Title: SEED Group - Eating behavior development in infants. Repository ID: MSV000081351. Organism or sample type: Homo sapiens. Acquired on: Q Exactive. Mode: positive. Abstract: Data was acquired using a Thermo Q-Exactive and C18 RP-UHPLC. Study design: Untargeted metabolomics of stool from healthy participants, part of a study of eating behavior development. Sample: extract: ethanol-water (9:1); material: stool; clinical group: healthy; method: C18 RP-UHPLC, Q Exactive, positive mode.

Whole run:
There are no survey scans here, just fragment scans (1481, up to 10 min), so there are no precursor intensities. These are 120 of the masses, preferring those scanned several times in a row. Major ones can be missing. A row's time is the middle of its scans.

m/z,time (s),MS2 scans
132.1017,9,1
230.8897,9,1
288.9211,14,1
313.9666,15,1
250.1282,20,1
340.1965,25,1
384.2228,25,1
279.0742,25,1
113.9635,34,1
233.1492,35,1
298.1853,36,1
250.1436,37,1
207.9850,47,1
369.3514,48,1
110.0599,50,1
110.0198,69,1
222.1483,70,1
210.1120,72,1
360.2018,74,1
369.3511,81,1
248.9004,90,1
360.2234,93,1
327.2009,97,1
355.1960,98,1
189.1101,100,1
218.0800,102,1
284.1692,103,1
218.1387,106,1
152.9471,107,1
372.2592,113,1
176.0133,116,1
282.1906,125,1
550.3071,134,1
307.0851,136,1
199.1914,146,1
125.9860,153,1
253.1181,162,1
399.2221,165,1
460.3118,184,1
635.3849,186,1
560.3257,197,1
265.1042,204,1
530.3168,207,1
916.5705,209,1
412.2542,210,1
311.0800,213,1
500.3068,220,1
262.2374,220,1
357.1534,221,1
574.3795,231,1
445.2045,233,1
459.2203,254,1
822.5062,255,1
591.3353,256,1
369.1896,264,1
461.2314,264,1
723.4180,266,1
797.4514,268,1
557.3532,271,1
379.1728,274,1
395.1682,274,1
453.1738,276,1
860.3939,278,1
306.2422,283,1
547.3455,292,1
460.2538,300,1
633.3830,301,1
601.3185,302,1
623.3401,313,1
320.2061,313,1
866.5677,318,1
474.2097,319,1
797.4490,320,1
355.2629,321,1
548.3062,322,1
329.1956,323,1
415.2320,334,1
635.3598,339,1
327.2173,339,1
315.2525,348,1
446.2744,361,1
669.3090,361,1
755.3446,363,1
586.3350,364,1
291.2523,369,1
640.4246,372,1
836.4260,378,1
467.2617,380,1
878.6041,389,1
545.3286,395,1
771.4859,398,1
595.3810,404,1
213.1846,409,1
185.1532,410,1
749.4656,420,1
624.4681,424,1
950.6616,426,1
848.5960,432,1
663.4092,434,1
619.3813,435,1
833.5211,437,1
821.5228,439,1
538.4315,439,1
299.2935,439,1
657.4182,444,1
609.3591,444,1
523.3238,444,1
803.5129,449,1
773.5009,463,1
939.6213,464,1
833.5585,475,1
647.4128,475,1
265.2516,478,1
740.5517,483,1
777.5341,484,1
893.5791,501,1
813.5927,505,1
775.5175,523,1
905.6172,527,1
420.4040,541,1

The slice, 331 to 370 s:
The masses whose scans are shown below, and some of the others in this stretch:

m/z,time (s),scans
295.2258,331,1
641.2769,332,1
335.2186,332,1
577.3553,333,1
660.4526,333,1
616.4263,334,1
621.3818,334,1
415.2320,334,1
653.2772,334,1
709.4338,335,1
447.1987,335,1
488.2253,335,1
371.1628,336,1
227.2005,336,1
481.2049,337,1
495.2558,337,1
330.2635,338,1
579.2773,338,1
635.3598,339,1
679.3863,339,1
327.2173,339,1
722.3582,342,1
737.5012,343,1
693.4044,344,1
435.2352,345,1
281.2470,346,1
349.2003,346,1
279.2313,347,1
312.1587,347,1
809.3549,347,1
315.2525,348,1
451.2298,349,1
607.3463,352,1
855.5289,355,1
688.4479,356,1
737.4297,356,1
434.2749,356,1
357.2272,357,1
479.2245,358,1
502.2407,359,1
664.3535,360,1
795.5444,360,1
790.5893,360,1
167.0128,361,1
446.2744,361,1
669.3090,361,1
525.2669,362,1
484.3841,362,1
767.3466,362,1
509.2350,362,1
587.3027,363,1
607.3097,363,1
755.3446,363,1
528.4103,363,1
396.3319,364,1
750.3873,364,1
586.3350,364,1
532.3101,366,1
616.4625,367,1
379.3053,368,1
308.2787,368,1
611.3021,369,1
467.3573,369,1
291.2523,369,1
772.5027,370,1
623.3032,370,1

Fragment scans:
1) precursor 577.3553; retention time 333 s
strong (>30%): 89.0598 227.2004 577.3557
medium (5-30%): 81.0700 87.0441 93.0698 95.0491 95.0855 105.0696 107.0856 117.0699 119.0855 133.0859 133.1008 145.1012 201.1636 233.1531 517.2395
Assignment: Candidate ion formulas, none certain: C29H53O11+, score 0.18. Fragments with one fitting formula: 145.1012 C11H13+, 119.0855 C9H11+, 117.0699 C9H9+, 107.0856 C8H11+, 105.0696 C8H9+, 95.0855 C7H11+, 93.0698 C7H9+, 89.0598 C4H9O2+, 87.0441 C4H7O2+, 81.0700 C6H9+. Possible markers: 89.0598 (polyethylene glycol unit).

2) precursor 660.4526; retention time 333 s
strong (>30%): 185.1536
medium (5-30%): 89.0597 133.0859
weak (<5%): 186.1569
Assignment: [M+NH4]+ of C31H62O13, probably CCCCCCCCC(=O)OCCOCCOCCOCCOCCOCCOCCOCCOCCOCCOCCO. (p = 0.72). Class: Fatty Acyls.
Ranked candidates for C31H62O13 [M+NH4]+: CCCCCCCCC(=O)OCCOCCOCCOCCOCCOCCOCCOCCOCCOCCOCCO (72%) | something else (28%)
Peak formulas, by exact mass: 89.0597: C4H9O2+ (*CCOCCO) | 185.1536: C11H21O2+ (*CCOC(=O)CCCCCCCC)

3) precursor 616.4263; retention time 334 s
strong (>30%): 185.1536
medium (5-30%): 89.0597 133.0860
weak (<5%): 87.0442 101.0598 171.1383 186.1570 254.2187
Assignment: [M+NH4]+ of C29H58O12; best candidate, uncertain: CCCCCCCCC(=O)OCCOCCOCCOCCOCCOCCOCCOCCOCCOCCO. (p = 0.63). Class: Fatty Acyls.
Ranked candidates for C29H58O12 [M+NH4]+: CCCCCCCCC(=O)OCCOCCOCCOCCOCCOCCOCCOCCOCCOCCO (63%) | something else (37%)
Peak formulas, by exact mass: 87.0442: C4H7O2+ | 89.0597: C4H9O2+ | 101.0598: C5H9O2+ | 185.1536: C11H21O2+

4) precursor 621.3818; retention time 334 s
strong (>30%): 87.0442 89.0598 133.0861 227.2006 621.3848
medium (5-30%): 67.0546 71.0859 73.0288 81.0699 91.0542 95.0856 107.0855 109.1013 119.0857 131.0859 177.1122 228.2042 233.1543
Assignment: Comes out with scan 3, and the two masses fit one molecule, C29H58O12, as [M+NH4]+ there and [M+Na]+ here. [M+Na]+ of C29H58O12; best candidate, uncertain: CCCCCCCCC(=O)OCCOCCOCCOCCOCCOCCOCCOCCOCCOCCO. (p = 0.58). Class: Fatty Acyls. This ion alone may not settle the call.
Peak formulas, by exact mass: 67.0546: C5H7+ | 71.0859: C5H11+ | 73.0288: C3H5O2+ | 81.0699: C6H9+ | 87.0442: C4H7O2+ | 89.0598: C4H9O2+ | 91.0542: C7H7+ | 95.0856: C7H11+ | 107.0855: C8H11+ | 109.1013: C8H13+ | 119.0857: C9H11+ | 131.0859: C10H11+ | 177.1122: C8H17O4+ | 227.2006: C14H27O2+ | 233.1543: C15H21O2+ | 621.3848: precursor

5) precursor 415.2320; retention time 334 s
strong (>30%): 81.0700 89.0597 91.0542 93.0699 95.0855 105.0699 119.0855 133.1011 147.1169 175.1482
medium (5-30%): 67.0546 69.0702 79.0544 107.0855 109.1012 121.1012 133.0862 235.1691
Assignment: C21H35O8+; most likely C21H34O8 as [M+H]+. No structure assigned. (p = 0.86).
Ranked candidates for C21H34O8 [M+H]+: CC(=O)OC(C)C=CC1=C(C)CC(OC2OC(CO)C(O)C(O)C2O)CC1(C)C (in silico) (11%) | something else (89%)
Peak formulas, by exact mass: 67.0546: C5H7+ | 69.0702: C5H9+ | 79.0544: C6H7+ | 81.0700: C6H9+ | 89.0597: C4H9O2+ | 91.0542: C7H7+ | 93.0699: C7H9+ | 95.0855: C7H11+ | 105.0699: C8H9+ | 107.0855: C8H11+ | 109.1012: C8H13+ | 119.0855: C9H11+ | 121.1012: C9H13+ | 147.1169: C11H15+ | 175.1482: C13H19+ | 235.1691: C15H23O2+ (loss of C6H12O6)

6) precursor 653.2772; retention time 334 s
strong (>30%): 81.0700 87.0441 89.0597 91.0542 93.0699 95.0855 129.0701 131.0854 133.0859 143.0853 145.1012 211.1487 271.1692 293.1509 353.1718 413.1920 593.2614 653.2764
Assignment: Candidate ion formulas, none certain: C30H46NaO14+, score 0.08. Fragments with one fitting formula: 145.1012 C11H13+, 143.0853 C11H11+, 131.0854 C10H11+, 129.0701 C10H9+, 95.0855 C7H11+, 93.0699 C7H9+, 91.0542 C7H7+, 89.0597 C4H9O2+, 87.0441 C4H7O2+, 81.0700 C6H9+. Possible markers: 91.0542 (benzyl or tropylium), 89.0597 (polyethylene glycol unit).

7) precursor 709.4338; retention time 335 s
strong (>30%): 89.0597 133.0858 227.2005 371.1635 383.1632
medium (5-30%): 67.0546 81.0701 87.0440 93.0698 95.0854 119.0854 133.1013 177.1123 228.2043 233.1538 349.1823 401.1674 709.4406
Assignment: [M+Na]+ of C33H66O14; best candidate, uncertain: CCCCCCCCC(=O)OCCOCCOCCOCCOCCOCCOCCOCCOCCOCCOCCOCCO. (p = 0.60). Class: Fatty Acyls. This ion alone may not settle the call.
Peak formulas, by exact mass: 67.0546: C5H7+ | 81.0701: C6H9+ | 87.0440: C4H7O2+ | 89.0597: C4H9O2+ | 93.0698: C7H9+ | 95.0854: C7H11+ | 119.0854: C9H11+ | 177.1123: C8H17O4+ | 227.2005: C14H27O2+ | 233.1538: C15H21O2+ | 349.1823: C14H30NaO8+ | 401.1674: C15H29O12+ | 709.4406: precursor

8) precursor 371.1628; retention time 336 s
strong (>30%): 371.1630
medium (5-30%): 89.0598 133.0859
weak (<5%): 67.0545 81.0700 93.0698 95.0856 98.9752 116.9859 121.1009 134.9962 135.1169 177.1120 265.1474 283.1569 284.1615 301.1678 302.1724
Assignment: Fragments with one fitting formula: 135.1169 C10H15+, 121.1009 C9H13+, 95.0856 C7H11+, 93.0698 C7H9+, 89.0598 C4H9O2+, 81.0700 C6H9+, 67.0545 C5H7+. Possible markers: 89.0598 (polyethylene glycol unit).

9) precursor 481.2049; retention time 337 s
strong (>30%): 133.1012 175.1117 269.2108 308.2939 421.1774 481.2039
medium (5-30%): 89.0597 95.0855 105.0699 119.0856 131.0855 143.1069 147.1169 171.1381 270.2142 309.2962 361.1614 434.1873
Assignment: C22H34NaO10+; most likely C22H34O10 as [M+Na]+. No structure assigned. (p = 0.74).
Peak formulas, by exact mass: 89.0597: C4H9O2+ | 95.0855: C7H11+ | 105.0699: C8H9+ | 119.0856: C9H11+ | 131.0855: C10H11+ | 143.1069: C8H15O2+ | 147.1169: C11H15+ | 171.1381: C10H19O2+ | 175.1117: C12H15O+ | 269.2108: C16H29O3+ | 361.1614: C18H26NaO6+ (loss of C4H8O4) | 481.2039: precursor

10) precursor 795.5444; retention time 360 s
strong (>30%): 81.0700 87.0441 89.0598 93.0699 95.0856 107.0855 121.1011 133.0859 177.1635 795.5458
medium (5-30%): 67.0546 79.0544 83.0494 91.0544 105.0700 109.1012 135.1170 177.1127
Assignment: [M+Na]+ of C39H80O14, probably CC(O)COC(C)COC(C)COC(C)COC(C)COC(C)COC(C)COC(C)COC(C)COC(C)COC(C)COC(C)COC(C)CO. (p = 0.72). Class: Organooxygen compounds. This ion alone may not settle the call.
Peak formulas, by exact mass: 67.0546: C5H7+ | 79.0544: C6H7+ | 81.0700: C6H9+ | 83.0494: C5H7O+ | 87.0441: C4H7O2+ | 89.0598: C4H9O2+ (*COC(C)CO) | 91.0544: C7H7+ | 93.0699: C7H9+ | 95.0856: C7H11+ | 105.0700: C8H9+ | 107.0855: C8H11+ | 109.1012: C8H13+ | 121.1011: C9H13+ | 135.1170: C10H15+ | 177.1127: C8H17O4+ | 177.1635: C13H21+ | 795.5458: precursor

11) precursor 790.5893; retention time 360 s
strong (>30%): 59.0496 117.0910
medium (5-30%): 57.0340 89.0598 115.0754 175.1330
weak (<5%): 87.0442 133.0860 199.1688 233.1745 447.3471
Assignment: Elutes with scan 10, and together they fit one molecule, C39H80O14, as [M+Na]+ there and [M+NH4]+ here. [M+NH4]+ of C39H80O14, probably CC(O)COC(C)COC(C)COC(C)COC(C)COC(C)COC(C)COC(C)COC(C)COC(C)COC(C)COC(C)COC(C)CO. (p = 0.77). Class: Organooxygen compounds.
Ranked candidates for C39H80O14 [M+NH4]+: CC(O)COC(C)COC(C)COC(C)COC(C)COC(C)COC(C)COC(C)COC(C)COC(C)COC(C)COC(C)COC(C)CO (77%) | something else (23%)
Peak formulas, by exact mass: 57.0340: C3H5O+ | 59.0496: C3H7O+ | 89.0598: C4H9O2+ (*COC(C)CO) | 115.0754: C6H11O2+ | 117.0910: C6H13O2+ | 175.1330: C9H19O3+

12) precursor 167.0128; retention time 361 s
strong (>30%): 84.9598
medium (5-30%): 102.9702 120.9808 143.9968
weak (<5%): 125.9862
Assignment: Likely inorganic or metal-containing ion. (p = 0.80)

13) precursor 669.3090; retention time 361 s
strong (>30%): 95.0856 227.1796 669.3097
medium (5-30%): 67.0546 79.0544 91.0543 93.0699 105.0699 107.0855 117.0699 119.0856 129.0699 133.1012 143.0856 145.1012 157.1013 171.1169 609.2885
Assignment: Candidate ion formulas, none certain: C33H49O14+, score 0.57. If right, neutral C33H48O14, [M+H]+. If C33H49O14+: fragment formulas: 609.2885 C31H45O12+, 227.1796 C17H23+, 171.1169 C13H15+, 157.1013 C12H13+, 145.1012 C11H13+, 143.0856 C11H11+, 129.0699 C10H9+, 119.0856 C9H11+, 117.0699 C9H9+, 107.0855 C8H11+, 105.0699 C8H9+, 95.0856 C7H11+, 93.0699 C7H9+, 91.0543 C7H7+, 79.0544 C6H7+, 67.0546 C5H7+. Losses from the precursor: C2H4O2 to 609.2885.

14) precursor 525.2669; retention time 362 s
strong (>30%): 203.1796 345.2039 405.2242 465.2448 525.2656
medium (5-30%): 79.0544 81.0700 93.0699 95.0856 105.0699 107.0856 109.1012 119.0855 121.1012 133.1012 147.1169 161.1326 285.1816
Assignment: Candidate ion formulas, none certain: C22H41N2O12+, score 0.13. Losses from the precursor: C2H4O2 to 465.2448, C6H12O6 to 345.2039. Fragments with one fitting formula: 161.1326 C12H17+, 147.1169 C11H15+, 121.1012 C9H13+, 119.0855 C9H11+, 109.1012 C8H13+, 107.0856 C8H11+, 105.0699 C8H9+, 95.0856 C7H11+, 93.0699 C7H9+, 81.0700 C6H9+, 79.0544 C6H7+.

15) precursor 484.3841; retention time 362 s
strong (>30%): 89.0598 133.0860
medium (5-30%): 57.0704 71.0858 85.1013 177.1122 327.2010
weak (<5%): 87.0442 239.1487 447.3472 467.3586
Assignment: [M+NH4]+ of C24H50O8; a weak lead is CCCCCCCCCCOCCOCCOCCOCCOCCOCCOCCO or something close to it. (p = 0.67). Class: Organooxygen compounds.
Peak formulas, by exact mass: 57.0704: C4H9+ | 71.0858: C5H11+ | 85.1013: C6H13+ | 89.0598: C4H9O2+ | 177.1122: C8H17O4+ | 327.2010: C14H31O8+ (loss of C10H23N) | 467.3586: C24H51O8+ (loss of NH3)

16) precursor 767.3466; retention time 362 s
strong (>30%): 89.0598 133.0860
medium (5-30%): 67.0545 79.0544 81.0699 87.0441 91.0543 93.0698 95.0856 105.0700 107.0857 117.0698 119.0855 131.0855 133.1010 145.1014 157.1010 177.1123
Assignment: C36H56NaO16+; most likely C36H56O16 as [M+Na]+. No structure assigned. This ion alone may not settle the call. (p = 0.71).
Peak formulas, by exact mass: 67.0545: C5H7+ | 79.0544: C6H7+ | 81.0699: C6H9+ | 87.0441: C4H7O2+ | 89.0598: C4H9O2+ | 91.0543: C7H7+ | 93.0698: C7H9+ | 95.0856: C7H11+ | 105.0700: C8H9+ | 107.0857: C8H11+ | 117.0698: C9H9+ | 119.0855: C9H11+ | 131.0855: C10H11+ | 145.1014: C11H13+ | 157.1010: C12H13+ | 177.1123: C8H17O4+

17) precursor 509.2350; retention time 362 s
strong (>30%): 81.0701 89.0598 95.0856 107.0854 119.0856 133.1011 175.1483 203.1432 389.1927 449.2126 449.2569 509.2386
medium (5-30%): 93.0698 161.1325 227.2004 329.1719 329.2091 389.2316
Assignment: C24H38NaO10+; most likely C24H38O10 as [M+Na]+. No structure assigned. A better scan would help confirm this. (p = 0.85).
Peak formulas, by exact mass: 81.0701: C6H9+ | 89.0598: C4H9O2+ | 93.0698: C7H9+ | 95.0856: C7H11+ | 107.0854: C8H11+ | 119.0856: C9H11+ | 161.1325: C12H17+ | 175.1483: C13H19+ | 203.1432: C14H19O+ | 227.2004: C14H27O2+ | 329.1719: C18H26NaO4+ (loss of C6H12O6) | 329.2091: C19H30NaO3+ (loss of C5H8O7) | 389.1927: C20H30NaO6+ (loss of C4H8O4) | 449.2126: C22H34NaO8+ (loss of C2H4O2) | 509.2386: precursor

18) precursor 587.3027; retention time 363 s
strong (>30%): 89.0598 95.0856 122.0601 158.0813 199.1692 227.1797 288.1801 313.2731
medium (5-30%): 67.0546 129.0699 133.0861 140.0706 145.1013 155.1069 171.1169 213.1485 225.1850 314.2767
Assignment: Ion formula probably C29H47O12+. (p = 0.59).
Peak formulas, by exact mass: 67.0546: C5H7+ | 89.0598: C4H9O2+ | 95.0856: C7H11+ | 129.0699: C10H9+ | 145.1013: C11H13+ | 155.1069: C9H15O2+ | 171.1169: C13H15+ | 199.1692: C12H23O2+ | 213.1485: C12H21O3+ | 225.1850: C14H25O2+ | 227.1797: C17H23+ | 313.2731: C19H37O3+

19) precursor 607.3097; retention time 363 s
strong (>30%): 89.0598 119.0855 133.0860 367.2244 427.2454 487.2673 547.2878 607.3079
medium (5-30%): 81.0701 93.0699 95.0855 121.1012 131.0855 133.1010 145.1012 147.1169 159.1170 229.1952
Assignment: Ion formula probably C30H48NaO11+. This ion alone may not settle the call. (p = 0.72).
Peak formulas, by exact mass: 81.0701: C6H9+ | 89.0598: C4H9O2+ | 93.0699: C7H9+ | 95.0855: C7H11+ | 119.0855: C9H11+ | 121.1012: C9H13+ | 131.0855: C10H11+ | 145.1012: C11H13+ | 147.1169: C11H15+ | 159.1170: C12H15+ | 229.1952: C17H25+ | 367.2244: C22H32NaO3+ | 427.2454: C24H36NaO5+ (loss of C6H12O6) | 547.2878: C28H44NaO9+ (loss of C2H4O2) | 607.3079: precursor

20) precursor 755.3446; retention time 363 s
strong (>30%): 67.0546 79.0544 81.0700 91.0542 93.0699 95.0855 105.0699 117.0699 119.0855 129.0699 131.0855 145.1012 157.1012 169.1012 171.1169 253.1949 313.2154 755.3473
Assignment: Ion formula probably C35H56NaO16+. The call may need more than this one scan. (p = 0.50).
Peak formulas, by exact mass: 67.0546: C5H7+ | 79.0544: C6H7+ | 81.0700: C6H9+ | 91.0542: C7H7+ | 93.0699: C7H9+ | 95.0855: C7H11+ | 105.0699: C8H9+ | 117.0699: C9H9+ | 119.0855: C9H11+ | 129.0699: C10H9+ | 131.0855: C10H11+ | 145.1012: C11H13+ | 157.1012: C12H13+ | 169.1012: C13H13+ | 171.1169: C13H15+ | 253.1949: C19H25+ | 755.3473: precursor

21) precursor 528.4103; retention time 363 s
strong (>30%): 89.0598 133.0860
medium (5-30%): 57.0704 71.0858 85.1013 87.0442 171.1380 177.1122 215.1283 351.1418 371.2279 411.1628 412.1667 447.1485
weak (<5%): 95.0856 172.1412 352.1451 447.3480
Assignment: [M+NH4]+ of C26H54O9; a weak lead is CCCCCCCCCCOCCOCCOCCOCCOCCOCCOCCOCCO or something close to it. (p = 0.68). Class: Organooxygen compounds.
Peak formulas, by exact mass: 57.0704: C4H9+ | 71.0858: C5H11+ | 85.1013: C6H13+ | 87.0442: C4H7O2+ | 89.0598: C4H9O2+ | 171.1380: C10H19O2+ | 177.1122: C8H17O4+ | 215.1283: C11H19O4+ | 371.2279: C16H35O9+ (loss of C10H23N)

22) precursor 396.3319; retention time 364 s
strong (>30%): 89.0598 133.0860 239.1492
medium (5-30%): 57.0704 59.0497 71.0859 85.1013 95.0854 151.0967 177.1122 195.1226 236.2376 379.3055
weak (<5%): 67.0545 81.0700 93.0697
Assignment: [M+NH4]+ of C20H42O6; a weak lead is 2-[2-[2-[2-(2-decoxyethoxy)ethoxy]ethoxy]ethoxy]ethanol, CCCCCCCCCCOCCOCCOCCOCCOCCO or something close to it. (p = 0.51). Class: Organooxygen compounds.
Peak formulas, by exact mass: 57.0704: C4H9+ | 59.0497: C3H7O+ | 71.0859: C5H11+ | 81.0700: C6H9+ | 85.1013: C6H13+ | 89.0598: C4H9O2+ | 93.0697: C7H9+ | 95.0854: C7H11+ | 151.0967: C6H15O4+ | 177.1122: C8H17O4+ | 195.1226: C8H19O5+ | 239.1492: C10H23O6+ (loss of C10H23N) | 379.3055: C20H43O6+ (loss of NH3)

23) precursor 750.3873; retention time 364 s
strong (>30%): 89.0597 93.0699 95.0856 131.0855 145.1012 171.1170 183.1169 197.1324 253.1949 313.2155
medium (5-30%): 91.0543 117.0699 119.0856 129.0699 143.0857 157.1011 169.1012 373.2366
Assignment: Candidate ion formulas, none certain: C35H60NO16+, score 0.40. Fragments with one fitting formula: 171.1170 C13H15+, 169.1012 C13H13+, 157.1011 C12H13+, 145.1012 C11H13+, 143.0857 C11H11+, 131.0855 C10H11+, 129.0699 C10H9+, 119.0856 C9H11+, 117.0699 C9H9+, 95.0856 C7H11+, 93.0699 C7H9+, 91.0543 C7H7+, 89.0597 C4H9O2+. Possible markers: 91.0543 (benzyl or tropylium), 89.0597 (polyethylene glycol unit).

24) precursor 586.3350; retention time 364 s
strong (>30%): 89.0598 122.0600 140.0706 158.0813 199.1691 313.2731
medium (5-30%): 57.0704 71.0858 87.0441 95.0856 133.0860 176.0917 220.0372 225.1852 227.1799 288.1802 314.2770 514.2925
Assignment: Ion formula probably C26H53NO11P+. A better scan would help confirm this. (p = 0.69).
Peak formulas, by exact mass: 57.0704: C4H9+ | 71.0858: C5H11+ | 87.0441: C4H7O2+ | 89.0598: C4H9O2+ | 95.0856: C7H11+ | 122.0600: C7H8NO+ | 140.0706: C7H10NO2+ | 158.0813: C7H12NO3+ | 176.0917: C7H14NO4+ | 199.1691: C12H23O2+ | 220.0372: C7H11NO5P+ | 225.1852: C14H25O2+ | 227.1799: C17H23+ | 288.1802: C14H26NO5+ | 313.2731: C19H37O3+ | 514.2925: C26H45NO7P+

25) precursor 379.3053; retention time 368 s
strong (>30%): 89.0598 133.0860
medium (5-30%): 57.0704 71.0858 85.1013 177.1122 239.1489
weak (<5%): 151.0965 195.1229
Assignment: Appears at about the same time as scan 22, and the two masses fit one molecule, C20H42O6, as [M+NH4]+ there and [M+H]+ here. [M+H]+ of C20H42O6; a weak lead is 2-[2-[2-[2-(2-decoxyethoxy)ethoxy]ethoxy]ethoxy]ethanol, CCCCCCCCCCOCCOCCOCCOCCOCCO or something close to it. (p = 0.63). Class: Organooxygen compounds.
Peak formulas, by exact mass: 57.0704: C4H9+ | 71.0858: C5H11+ | 85.1013: C6H13+ | 89.0598: C4H9O2+ | 151.0965: C6H15O4+ | 177.1122: C8H17O4+ | 239.1489: C10H23O6+ (loss of C10H20)

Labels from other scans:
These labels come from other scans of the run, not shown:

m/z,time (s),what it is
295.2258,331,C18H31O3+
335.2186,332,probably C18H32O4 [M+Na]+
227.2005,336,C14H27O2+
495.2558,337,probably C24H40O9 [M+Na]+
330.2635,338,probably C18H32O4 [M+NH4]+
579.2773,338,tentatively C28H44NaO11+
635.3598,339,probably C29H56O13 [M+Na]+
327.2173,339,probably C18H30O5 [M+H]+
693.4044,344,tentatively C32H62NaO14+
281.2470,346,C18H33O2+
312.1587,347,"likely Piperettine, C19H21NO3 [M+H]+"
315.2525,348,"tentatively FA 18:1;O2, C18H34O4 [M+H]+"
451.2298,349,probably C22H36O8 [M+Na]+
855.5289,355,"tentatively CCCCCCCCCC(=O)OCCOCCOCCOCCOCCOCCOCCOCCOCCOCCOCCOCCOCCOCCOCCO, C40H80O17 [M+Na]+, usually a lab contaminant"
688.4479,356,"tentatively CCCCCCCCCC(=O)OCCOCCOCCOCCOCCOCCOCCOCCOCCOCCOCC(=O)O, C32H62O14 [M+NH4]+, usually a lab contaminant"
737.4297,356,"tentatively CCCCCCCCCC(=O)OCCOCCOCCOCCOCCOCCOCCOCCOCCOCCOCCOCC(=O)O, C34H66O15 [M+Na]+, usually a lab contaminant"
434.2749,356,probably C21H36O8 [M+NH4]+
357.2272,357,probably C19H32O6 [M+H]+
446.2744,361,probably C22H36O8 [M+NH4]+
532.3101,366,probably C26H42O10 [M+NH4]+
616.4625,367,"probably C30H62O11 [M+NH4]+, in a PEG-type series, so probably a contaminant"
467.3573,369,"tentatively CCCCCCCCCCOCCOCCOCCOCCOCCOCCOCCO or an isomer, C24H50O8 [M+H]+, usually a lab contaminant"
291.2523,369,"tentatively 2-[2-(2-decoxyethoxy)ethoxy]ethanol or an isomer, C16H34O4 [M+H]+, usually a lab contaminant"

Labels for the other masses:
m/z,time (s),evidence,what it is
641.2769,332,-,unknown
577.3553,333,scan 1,unknown
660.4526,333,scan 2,"likely CCCCCCCCC(=O)OCCOCCOCCOCCOCCOCCOCCOCCOCCOCCOCCO, C31H62O13 [M+NH4]+, usually a lab contaminant"
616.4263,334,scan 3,"tentatively CCCCCCCCC(=O)OCCOCCOCCOCCOCCOCCOCCOCCOCCOCCO, C29H58O12 [M+NH4]+, usually a lab contaminant"
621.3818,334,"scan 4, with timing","probably [M+Na]+ of the molecule that gives 616.4263 (tentatively CCCCCCCCC(=O)OCCOCCOCCOCCOCCOCCOCCOCCOCCOCCO), usually a lab contaminant"
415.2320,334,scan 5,probably C21H34O8 [M+H]+
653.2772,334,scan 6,unknown
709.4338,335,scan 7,"tentatively CCCCCCCCC(=O)OCCOCCOCCOCCOCCOCCOCCOCCOCCOCCOCCOCCO, C33H66O14 [M+Na]+, usually a lab contaminant"
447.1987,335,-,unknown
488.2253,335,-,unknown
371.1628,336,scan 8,unknown
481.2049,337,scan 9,probably C22H34O10 [M+Na]+
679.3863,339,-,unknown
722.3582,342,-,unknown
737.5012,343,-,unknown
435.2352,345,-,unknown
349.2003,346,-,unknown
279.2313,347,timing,probably [M+H-2H2O]+ of the molecule that gives 315.2525 (tentatively FA 18:1;O2)
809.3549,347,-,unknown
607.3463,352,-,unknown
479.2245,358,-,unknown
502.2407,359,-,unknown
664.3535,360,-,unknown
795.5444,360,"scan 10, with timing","probably [M+Na]+ of the molecule that gives 790.5893 (C39H80O14), usually a lab contaminant"
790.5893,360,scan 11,"likely CC(O)COC(C)COC(C)COC(C)COC(C)COC(C)COC(C)COC(C)COC(C)COC(C)COC(C)COC(C)COC(C)CO, C39H80O14 [M+NH4]+, usually a lab contaminant"
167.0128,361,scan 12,probably an inorganic or metal-containing ion
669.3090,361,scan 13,unknown
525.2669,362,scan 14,unknown
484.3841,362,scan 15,"tentatively CCCCCCCCCCOCCOCCOCCOCCOCCOCCOCCO or an isomer, C24H50O8 [M+NH4]+, usually a lab contaminant"
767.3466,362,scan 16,probably C36H56O16 [M+Na]+
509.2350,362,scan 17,probably C24H38O10 [M+Na]+
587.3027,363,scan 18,tentatively C29H47O12+
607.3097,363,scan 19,tentatively C30H48NaO11+
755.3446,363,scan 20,tentatively C35H56NaO16+
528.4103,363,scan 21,"tentatively CCCCCCCCCCOCCOCCOCCOCCOCCOCCOCCOCCO or an isomer, C26H54O9 [M+NH4]+, usually a lab contaminant"
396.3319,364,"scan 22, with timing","probably [M+NH4]+ of the molecule that gives 379.3053 (C20H42O6), usually a lab contaminant"
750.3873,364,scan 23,unknown
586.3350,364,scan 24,tentatively C26H53NO11P+
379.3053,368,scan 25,"tentatively 2-[2-[2-[2-(2-decoxyethoxy)ethoxy]ethoxy]ethoxy]ethanol or an isomer, C20H42O6 [M+H]+, usually a lab contaminant"
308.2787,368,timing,"probably [M+NH4]+ of the molecule that gives 291.2523 (tentatively 2-[2-(2-decoxyethoxy)ethoxy]ethanol or an isomer), usually a lab contaminant"
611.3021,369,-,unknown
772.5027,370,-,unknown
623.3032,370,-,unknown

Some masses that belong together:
- At 334 s, 2 masses probably come from one molecule, tentatively CCCCCCCCC(=O)OCCOCCOCCOCCOCCOCCOCCOCCOCCOCCO (C29H58O12), usually a lab contaminant: 616.4263 [M+NH4]+ and 621.3818 [M+Na]+.
- At 348 s, 2 masses probably come from one molecule, tentatively FA 18:1;O2 (C18H34O4): 315.2525 [M+H]+ and 279.2313 [M+H-2H2O]+.
- At 360 s, 2 masses probably come from one molecule, likely CC(O)COC(C)COC(C)COC(C)COC(C)COC(C)COC(C)COC(C)COC(C)COC(C)COC(C)COC(C)COC(C)CO (C39H80O14), usually a lab contaminant: 790.5893 [M+NH4]+ and 795.5444 [M+Na]+.
- At 368 s, 2 masses probably come from one molecule, tentatively 2-[2-[2-[2-(2-decoxyethoxy)ethoxy]ethoxy]ethoxy]ethanol or an isomer (C20H42O6), usually a lab contaminant: 379.3053 [M+H]+ and 396.3319 [M+NH4]+.
- At 369 s, 2 masses probably come from one molecule, tentatively 2-[2-(2-decoxyethoxy)ethoxy]ethanol or an isomer (C16H34O4), usually a lab contaminant: 291.2523 [M+H]+ and 308.2787 [M+NH4]+.